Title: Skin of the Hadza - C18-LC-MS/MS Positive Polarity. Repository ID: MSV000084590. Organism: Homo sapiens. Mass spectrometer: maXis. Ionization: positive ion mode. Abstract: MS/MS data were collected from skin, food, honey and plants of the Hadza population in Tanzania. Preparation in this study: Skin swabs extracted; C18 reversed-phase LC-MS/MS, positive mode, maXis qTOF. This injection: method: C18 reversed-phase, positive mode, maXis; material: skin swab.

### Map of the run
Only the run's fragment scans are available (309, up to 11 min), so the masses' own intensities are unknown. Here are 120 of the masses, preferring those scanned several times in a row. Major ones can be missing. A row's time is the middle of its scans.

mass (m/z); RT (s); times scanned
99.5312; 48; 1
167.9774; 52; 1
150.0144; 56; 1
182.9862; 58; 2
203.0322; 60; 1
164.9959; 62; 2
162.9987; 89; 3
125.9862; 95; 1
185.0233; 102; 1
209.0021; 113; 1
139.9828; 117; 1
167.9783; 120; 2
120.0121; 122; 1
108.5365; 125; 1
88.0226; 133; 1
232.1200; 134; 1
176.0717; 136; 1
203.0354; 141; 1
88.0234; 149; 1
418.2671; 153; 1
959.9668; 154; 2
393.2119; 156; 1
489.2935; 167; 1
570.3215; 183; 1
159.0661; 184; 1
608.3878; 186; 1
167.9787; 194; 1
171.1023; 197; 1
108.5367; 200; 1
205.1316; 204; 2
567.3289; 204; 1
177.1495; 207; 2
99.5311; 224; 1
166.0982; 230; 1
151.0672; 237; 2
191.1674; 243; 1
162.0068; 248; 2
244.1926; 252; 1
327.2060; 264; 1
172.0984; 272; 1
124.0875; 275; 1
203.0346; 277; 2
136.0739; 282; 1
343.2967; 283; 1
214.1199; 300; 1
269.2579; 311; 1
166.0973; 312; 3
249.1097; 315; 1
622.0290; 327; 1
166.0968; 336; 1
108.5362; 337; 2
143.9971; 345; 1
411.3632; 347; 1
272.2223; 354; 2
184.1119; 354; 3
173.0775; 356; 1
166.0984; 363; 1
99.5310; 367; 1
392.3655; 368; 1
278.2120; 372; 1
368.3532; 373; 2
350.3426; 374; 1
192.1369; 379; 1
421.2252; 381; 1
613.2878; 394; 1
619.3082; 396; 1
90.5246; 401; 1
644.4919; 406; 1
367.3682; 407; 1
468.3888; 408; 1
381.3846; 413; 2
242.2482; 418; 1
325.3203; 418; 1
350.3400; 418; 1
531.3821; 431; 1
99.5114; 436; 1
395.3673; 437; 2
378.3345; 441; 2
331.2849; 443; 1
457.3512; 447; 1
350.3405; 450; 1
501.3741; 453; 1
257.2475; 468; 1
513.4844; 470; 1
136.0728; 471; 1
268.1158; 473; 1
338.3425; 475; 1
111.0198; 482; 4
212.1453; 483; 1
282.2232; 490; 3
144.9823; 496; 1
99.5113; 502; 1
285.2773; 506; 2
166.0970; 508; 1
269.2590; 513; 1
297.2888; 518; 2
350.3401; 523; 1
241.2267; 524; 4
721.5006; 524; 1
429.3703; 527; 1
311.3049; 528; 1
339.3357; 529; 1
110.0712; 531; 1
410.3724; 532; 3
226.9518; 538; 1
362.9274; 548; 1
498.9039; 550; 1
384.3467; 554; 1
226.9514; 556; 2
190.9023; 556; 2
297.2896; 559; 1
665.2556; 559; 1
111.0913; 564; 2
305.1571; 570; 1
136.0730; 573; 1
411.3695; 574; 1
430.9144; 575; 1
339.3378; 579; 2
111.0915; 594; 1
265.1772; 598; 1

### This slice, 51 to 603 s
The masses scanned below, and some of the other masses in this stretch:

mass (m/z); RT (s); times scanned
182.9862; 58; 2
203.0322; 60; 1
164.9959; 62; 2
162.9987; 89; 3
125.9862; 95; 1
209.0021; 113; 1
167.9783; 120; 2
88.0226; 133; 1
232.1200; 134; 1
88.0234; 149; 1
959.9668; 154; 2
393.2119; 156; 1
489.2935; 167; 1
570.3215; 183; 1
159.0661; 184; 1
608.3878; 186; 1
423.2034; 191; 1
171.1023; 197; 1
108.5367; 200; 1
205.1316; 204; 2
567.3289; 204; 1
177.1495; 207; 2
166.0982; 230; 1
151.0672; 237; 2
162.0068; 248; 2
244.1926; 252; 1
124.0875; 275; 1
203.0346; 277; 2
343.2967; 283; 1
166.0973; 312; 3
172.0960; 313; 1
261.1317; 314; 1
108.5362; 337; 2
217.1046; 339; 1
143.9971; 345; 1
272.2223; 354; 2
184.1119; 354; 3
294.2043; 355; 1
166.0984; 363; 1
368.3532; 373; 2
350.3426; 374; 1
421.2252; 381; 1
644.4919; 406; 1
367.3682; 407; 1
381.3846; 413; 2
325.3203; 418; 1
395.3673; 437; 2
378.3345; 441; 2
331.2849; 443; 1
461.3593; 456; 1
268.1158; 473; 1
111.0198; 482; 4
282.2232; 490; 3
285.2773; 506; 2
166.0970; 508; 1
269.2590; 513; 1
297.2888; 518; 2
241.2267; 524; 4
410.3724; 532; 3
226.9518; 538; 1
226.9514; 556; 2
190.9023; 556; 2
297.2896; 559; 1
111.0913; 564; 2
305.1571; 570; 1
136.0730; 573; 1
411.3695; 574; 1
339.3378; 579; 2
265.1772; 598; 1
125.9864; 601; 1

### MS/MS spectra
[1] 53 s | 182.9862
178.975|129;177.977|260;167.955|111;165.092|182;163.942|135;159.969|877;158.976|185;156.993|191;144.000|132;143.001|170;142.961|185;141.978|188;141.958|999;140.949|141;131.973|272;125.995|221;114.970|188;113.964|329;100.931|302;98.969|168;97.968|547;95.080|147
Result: Reads as inorganic or metal-containing ion. This scan alone may not settle the call.

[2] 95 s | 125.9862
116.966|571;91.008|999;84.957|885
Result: Reads as inorganic or metal-containing ion. This scan alone may not settle the call.

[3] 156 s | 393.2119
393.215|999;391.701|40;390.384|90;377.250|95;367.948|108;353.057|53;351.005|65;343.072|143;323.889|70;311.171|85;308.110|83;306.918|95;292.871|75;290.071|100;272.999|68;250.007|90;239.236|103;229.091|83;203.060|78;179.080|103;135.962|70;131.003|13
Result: The ion is C16H34NaO9+. This ion alone may not settle the call.

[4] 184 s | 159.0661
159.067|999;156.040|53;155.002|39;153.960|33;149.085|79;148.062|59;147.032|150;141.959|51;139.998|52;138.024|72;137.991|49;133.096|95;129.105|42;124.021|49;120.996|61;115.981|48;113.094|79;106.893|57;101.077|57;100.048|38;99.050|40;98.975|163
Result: Ion formula probably C7H11O4+. This scan alone may not settle the call.

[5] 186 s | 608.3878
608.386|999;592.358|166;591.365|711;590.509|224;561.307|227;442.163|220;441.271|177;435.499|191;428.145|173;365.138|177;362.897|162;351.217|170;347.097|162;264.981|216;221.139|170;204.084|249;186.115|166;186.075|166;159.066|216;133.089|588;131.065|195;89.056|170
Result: Ion formula probably C26H58NO14+.

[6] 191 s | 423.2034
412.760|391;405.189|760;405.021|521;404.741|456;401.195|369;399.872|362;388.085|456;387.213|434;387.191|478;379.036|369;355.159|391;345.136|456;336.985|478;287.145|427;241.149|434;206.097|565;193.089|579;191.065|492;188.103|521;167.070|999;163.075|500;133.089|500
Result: Ion formula probably C22H31O8+. Some main peaks are unassigned, so the spectrum may be mixed.

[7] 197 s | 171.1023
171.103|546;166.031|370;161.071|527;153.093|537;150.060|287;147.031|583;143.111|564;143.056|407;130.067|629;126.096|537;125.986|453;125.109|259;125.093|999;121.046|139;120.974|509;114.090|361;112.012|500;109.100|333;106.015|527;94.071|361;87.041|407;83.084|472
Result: C9H15O3+; most likely C9H14O3 as [M+H]+. No structure assigned. Some main peaks are unassigned, so the spectrum may be mixed.

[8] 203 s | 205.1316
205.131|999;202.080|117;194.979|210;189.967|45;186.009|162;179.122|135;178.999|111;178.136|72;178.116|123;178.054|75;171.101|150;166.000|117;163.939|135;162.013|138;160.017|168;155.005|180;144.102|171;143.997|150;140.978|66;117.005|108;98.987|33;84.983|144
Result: The ion is C10H18N2NaO+. This ion alone may not settle the call. Some main peaks are unassigned, so the spectrum may be mixed.

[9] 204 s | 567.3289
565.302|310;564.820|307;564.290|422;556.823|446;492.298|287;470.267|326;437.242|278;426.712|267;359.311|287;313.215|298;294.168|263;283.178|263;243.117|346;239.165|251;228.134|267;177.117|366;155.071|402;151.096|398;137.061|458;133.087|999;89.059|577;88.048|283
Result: Neutral losses: C2H5NO2 to 492.298. Small ions: 89.059 C4H9O2+. Commonly read as 89.059 (polyethylene glycol unit), though other structures fit.

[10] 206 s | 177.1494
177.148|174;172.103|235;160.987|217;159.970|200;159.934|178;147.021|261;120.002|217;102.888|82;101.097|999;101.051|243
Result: Ion formula probably C9H21O3+. Some main peaks are unassigned, so the spectrum may be mixed.

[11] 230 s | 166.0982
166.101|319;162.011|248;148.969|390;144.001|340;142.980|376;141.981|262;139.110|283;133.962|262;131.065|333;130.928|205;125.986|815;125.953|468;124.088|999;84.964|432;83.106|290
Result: Ion formula probably C8H12N3O+. This spectrum alone may not be enough to confirm it. Some main peaks are unassigned, so the spectrum may be mixed.

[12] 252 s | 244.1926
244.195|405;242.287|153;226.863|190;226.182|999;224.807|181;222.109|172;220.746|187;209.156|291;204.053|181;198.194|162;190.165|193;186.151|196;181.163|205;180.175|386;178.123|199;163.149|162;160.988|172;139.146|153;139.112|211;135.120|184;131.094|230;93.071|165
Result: Ion formula probably C13H26NO3+. Some main peaks are unassigned, so the spectrum may be mixed.

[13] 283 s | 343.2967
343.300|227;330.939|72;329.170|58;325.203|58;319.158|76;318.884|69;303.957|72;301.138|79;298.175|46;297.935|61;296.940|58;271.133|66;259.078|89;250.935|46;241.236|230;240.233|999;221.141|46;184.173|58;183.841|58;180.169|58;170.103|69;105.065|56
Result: Ion formula probably C19H39N2O3+.
Peak formulas, by exact mass: 105.065 C3H9N2O2+; 240.233 C15H30NO+; 343.300 C19H39N2O3+ (precursor)

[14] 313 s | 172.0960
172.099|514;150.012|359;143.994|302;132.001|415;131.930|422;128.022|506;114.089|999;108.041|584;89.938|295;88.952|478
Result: Ion formula probably C8H14NO3+. This scan alone may not settle the call. Some main peaks are unassigned, so the spectrum may be mixed.

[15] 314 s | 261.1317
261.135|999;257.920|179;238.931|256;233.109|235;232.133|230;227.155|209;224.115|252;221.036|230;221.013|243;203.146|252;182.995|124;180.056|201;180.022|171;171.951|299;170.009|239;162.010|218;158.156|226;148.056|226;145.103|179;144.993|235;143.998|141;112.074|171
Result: Small ions: 145.103 C11H13+.

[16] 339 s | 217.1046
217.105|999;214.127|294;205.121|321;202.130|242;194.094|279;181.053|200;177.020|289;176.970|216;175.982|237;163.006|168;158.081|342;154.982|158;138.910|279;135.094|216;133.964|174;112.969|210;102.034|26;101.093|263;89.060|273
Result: Small ions: 89.060 C4H9O2+. Commonly read as 89.060 (polyethylene glycol unit), though other structures fit.

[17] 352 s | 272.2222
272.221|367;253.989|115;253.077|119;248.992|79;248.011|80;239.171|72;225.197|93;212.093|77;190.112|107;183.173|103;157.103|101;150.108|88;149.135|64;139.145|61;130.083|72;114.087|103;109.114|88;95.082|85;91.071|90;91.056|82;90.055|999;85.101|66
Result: C15H30NO3+; most likely C15H29NO3 as [M+H]+. No structure assigned.
Peak formulas, by exact mass: 85.101 C6H13+; 90.055 C3H8NO2+; 183.173 C12H23O+ loss of C3H7NO2; 272.221 C15H30NO3+ (precursor)

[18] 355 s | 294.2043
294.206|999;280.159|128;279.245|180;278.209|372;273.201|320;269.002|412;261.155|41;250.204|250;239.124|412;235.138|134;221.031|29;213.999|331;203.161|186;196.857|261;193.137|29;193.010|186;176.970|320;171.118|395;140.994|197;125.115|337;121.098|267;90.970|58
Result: Appears at about the same time as scan 17, and together they fit one molecule, C15H29NO3, as [M+H]+ there and [M+Na]+ here. The ion is then C15H29NNaO3+.

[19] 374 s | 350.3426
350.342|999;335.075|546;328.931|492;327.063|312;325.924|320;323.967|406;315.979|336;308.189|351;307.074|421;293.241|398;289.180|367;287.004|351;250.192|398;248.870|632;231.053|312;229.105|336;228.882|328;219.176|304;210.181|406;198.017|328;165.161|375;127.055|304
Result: Ion formula probably C23H44NO+. This ion alone may not settle the call. Some main peaks are unassigned, so the spectrum may be mixed.

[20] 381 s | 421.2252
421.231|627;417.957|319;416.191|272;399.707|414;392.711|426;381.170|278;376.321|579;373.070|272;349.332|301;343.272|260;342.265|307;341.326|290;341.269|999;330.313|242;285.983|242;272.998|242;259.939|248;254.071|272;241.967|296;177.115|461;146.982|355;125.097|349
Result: Neutral losses: SO3 to 341.269.

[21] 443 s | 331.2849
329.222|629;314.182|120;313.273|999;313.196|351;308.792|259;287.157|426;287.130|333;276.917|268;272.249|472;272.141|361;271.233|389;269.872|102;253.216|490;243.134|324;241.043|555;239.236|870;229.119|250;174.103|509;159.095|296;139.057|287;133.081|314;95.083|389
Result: A weak lead: MG 16:0, C19H38O4, [M+H]+. Some main peaks are unassigned, so the spectrum may be mixed.

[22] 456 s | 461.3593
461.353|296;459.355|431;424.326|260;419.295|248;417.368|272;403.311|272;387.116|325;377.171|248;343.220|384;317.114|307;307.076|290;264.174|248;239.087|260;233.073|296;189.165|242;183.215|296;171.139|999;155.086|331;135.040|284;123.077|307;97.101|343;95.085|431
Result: Neutral losses: CO2 to 417.368. Small ions: 155.086 C12H11+, 97.101 C7H13+.

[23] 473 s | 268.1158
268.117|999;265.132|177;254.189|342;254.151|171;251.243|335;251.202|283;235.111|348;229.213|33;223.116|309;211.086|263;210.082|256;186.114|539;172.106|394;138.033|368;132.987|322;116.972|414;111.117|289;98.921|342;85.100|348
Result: Small ions: 111.117 C8H15+, 85.100 C6H13+.

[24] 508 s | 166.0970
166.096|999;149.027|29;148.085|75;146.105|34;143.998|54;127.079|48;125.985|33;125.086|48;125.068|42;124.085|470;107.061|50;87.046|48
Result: Ion formula probably C8H12N3O+. This scan alone may not settle the call.

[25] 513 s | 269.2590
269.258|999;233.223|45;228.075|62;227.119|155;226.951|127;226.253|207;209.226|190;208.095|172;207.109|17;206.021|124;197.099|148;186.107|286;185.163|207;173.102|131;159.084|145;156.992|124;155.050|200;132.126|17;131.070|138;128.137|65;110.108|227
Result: Neutral losses: HNCO to 226.253.

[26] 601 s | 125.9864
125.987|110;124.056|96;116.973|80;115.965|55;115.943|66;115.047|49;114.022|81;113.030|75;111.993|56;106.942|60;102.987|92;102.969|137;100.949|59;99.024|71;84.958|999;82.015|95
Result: Reads as inorganic or metal-containing ion. This scan alone may not settle the call.

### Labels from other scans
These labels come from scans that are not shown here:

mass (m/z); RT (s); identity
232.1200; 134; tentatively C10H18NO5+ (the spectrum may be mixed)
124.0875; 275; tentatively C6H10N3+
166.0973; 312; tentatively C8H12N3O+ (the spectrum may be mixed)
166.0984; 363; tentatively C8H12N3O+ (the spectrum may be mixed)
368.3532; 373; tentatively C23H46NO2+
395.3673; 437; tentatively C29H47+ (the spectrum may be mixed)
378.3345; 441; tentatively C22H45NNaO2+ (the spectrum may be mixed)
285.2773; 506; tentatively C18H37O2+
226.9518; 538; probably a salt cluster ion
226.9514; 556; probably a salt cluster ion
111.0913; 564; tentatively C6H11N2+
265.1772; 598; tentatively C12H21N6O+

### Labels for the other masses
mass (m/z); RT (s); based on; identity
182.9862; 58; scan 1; probably an inorganic or metal-containing ion
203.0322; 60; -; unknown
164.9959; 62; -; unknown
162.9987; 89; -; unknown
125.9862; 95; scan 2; probably an inorganic or metal-containing ion
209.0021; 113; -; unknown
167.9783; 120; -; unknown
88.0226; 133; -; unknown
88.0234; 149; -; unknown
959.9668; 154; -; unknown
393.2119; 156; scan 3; probably C16H34NaO9+
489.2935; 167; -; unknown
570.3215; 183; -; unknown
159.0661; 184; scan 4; tentatively C7H11O4+
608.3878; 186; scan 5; tentatively C26H58NO14+
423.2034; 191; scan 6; tentatively C22H31O8+ (the spectrum may be mixed)
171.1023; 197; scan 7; probably C9H14O3 [M+H]+ (the spectrum may be mixed)
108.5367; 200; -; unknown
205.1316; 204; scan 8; probably C10H18N2NaO+ (the spectrum may be mixed)
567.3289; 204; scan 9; unknown
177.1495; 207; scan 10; tentatively C9H21O3+ (the spectrum may be mixed)
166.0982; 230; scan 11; tentatively C8H12N3O+ (the spectrum may be mixed)
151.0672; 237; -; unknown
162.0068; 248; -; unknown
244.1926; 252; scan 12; tentatively C13H26NO3+ (the spectrum may be mixed)
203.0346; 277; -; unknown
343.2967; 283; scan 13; tentatively C19H39N2O3+
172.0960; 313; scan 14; tentatively C8H14NO3+ (the spectrum may be mixed)
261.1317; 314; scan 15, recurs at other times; unknown (perhaps background, or a peak's tail)
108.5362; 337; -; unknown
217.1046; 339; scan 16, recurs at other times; unknown (perhaps background, or a peak's tail)
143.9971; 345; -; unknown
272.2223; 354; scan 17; probably C15H29NO3 [M+H]+
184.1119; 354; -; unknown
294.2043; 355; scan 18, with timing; probably [M+Na]+ of the molecule that gives 272.2223 (C15H29NO3)
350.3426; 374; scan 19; tentatively C23H44NO+ (the spectrum may be mixed)
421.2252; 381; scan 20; unknown
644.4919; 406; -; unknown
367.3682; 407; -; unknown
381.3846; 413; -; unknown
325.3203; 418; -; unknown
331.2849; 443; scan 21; tentatively MG 16:0, C19H38O4 [M+H]+ (the spectrum may be mixed)
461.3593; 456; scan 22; unknown
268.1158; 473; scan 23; unknown
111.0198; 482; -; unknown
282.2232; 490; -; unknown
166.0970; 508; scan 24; tentatively C8H12N3O+
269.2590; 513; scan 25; unknown
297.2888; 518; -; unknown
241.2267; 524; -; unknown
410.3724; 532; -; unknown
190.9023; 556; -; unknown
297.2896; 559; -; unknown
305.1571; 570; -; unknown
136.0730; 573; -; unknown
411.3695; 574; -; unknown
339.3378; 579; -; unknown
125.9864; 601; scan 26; probably an inorganic or metal-containing ion

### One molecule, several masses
- At 354 s, 2 masses probably come from one molecule, C15H29NO3: 272.2223 [M+H]+ and 294.2043 [M+Na]+.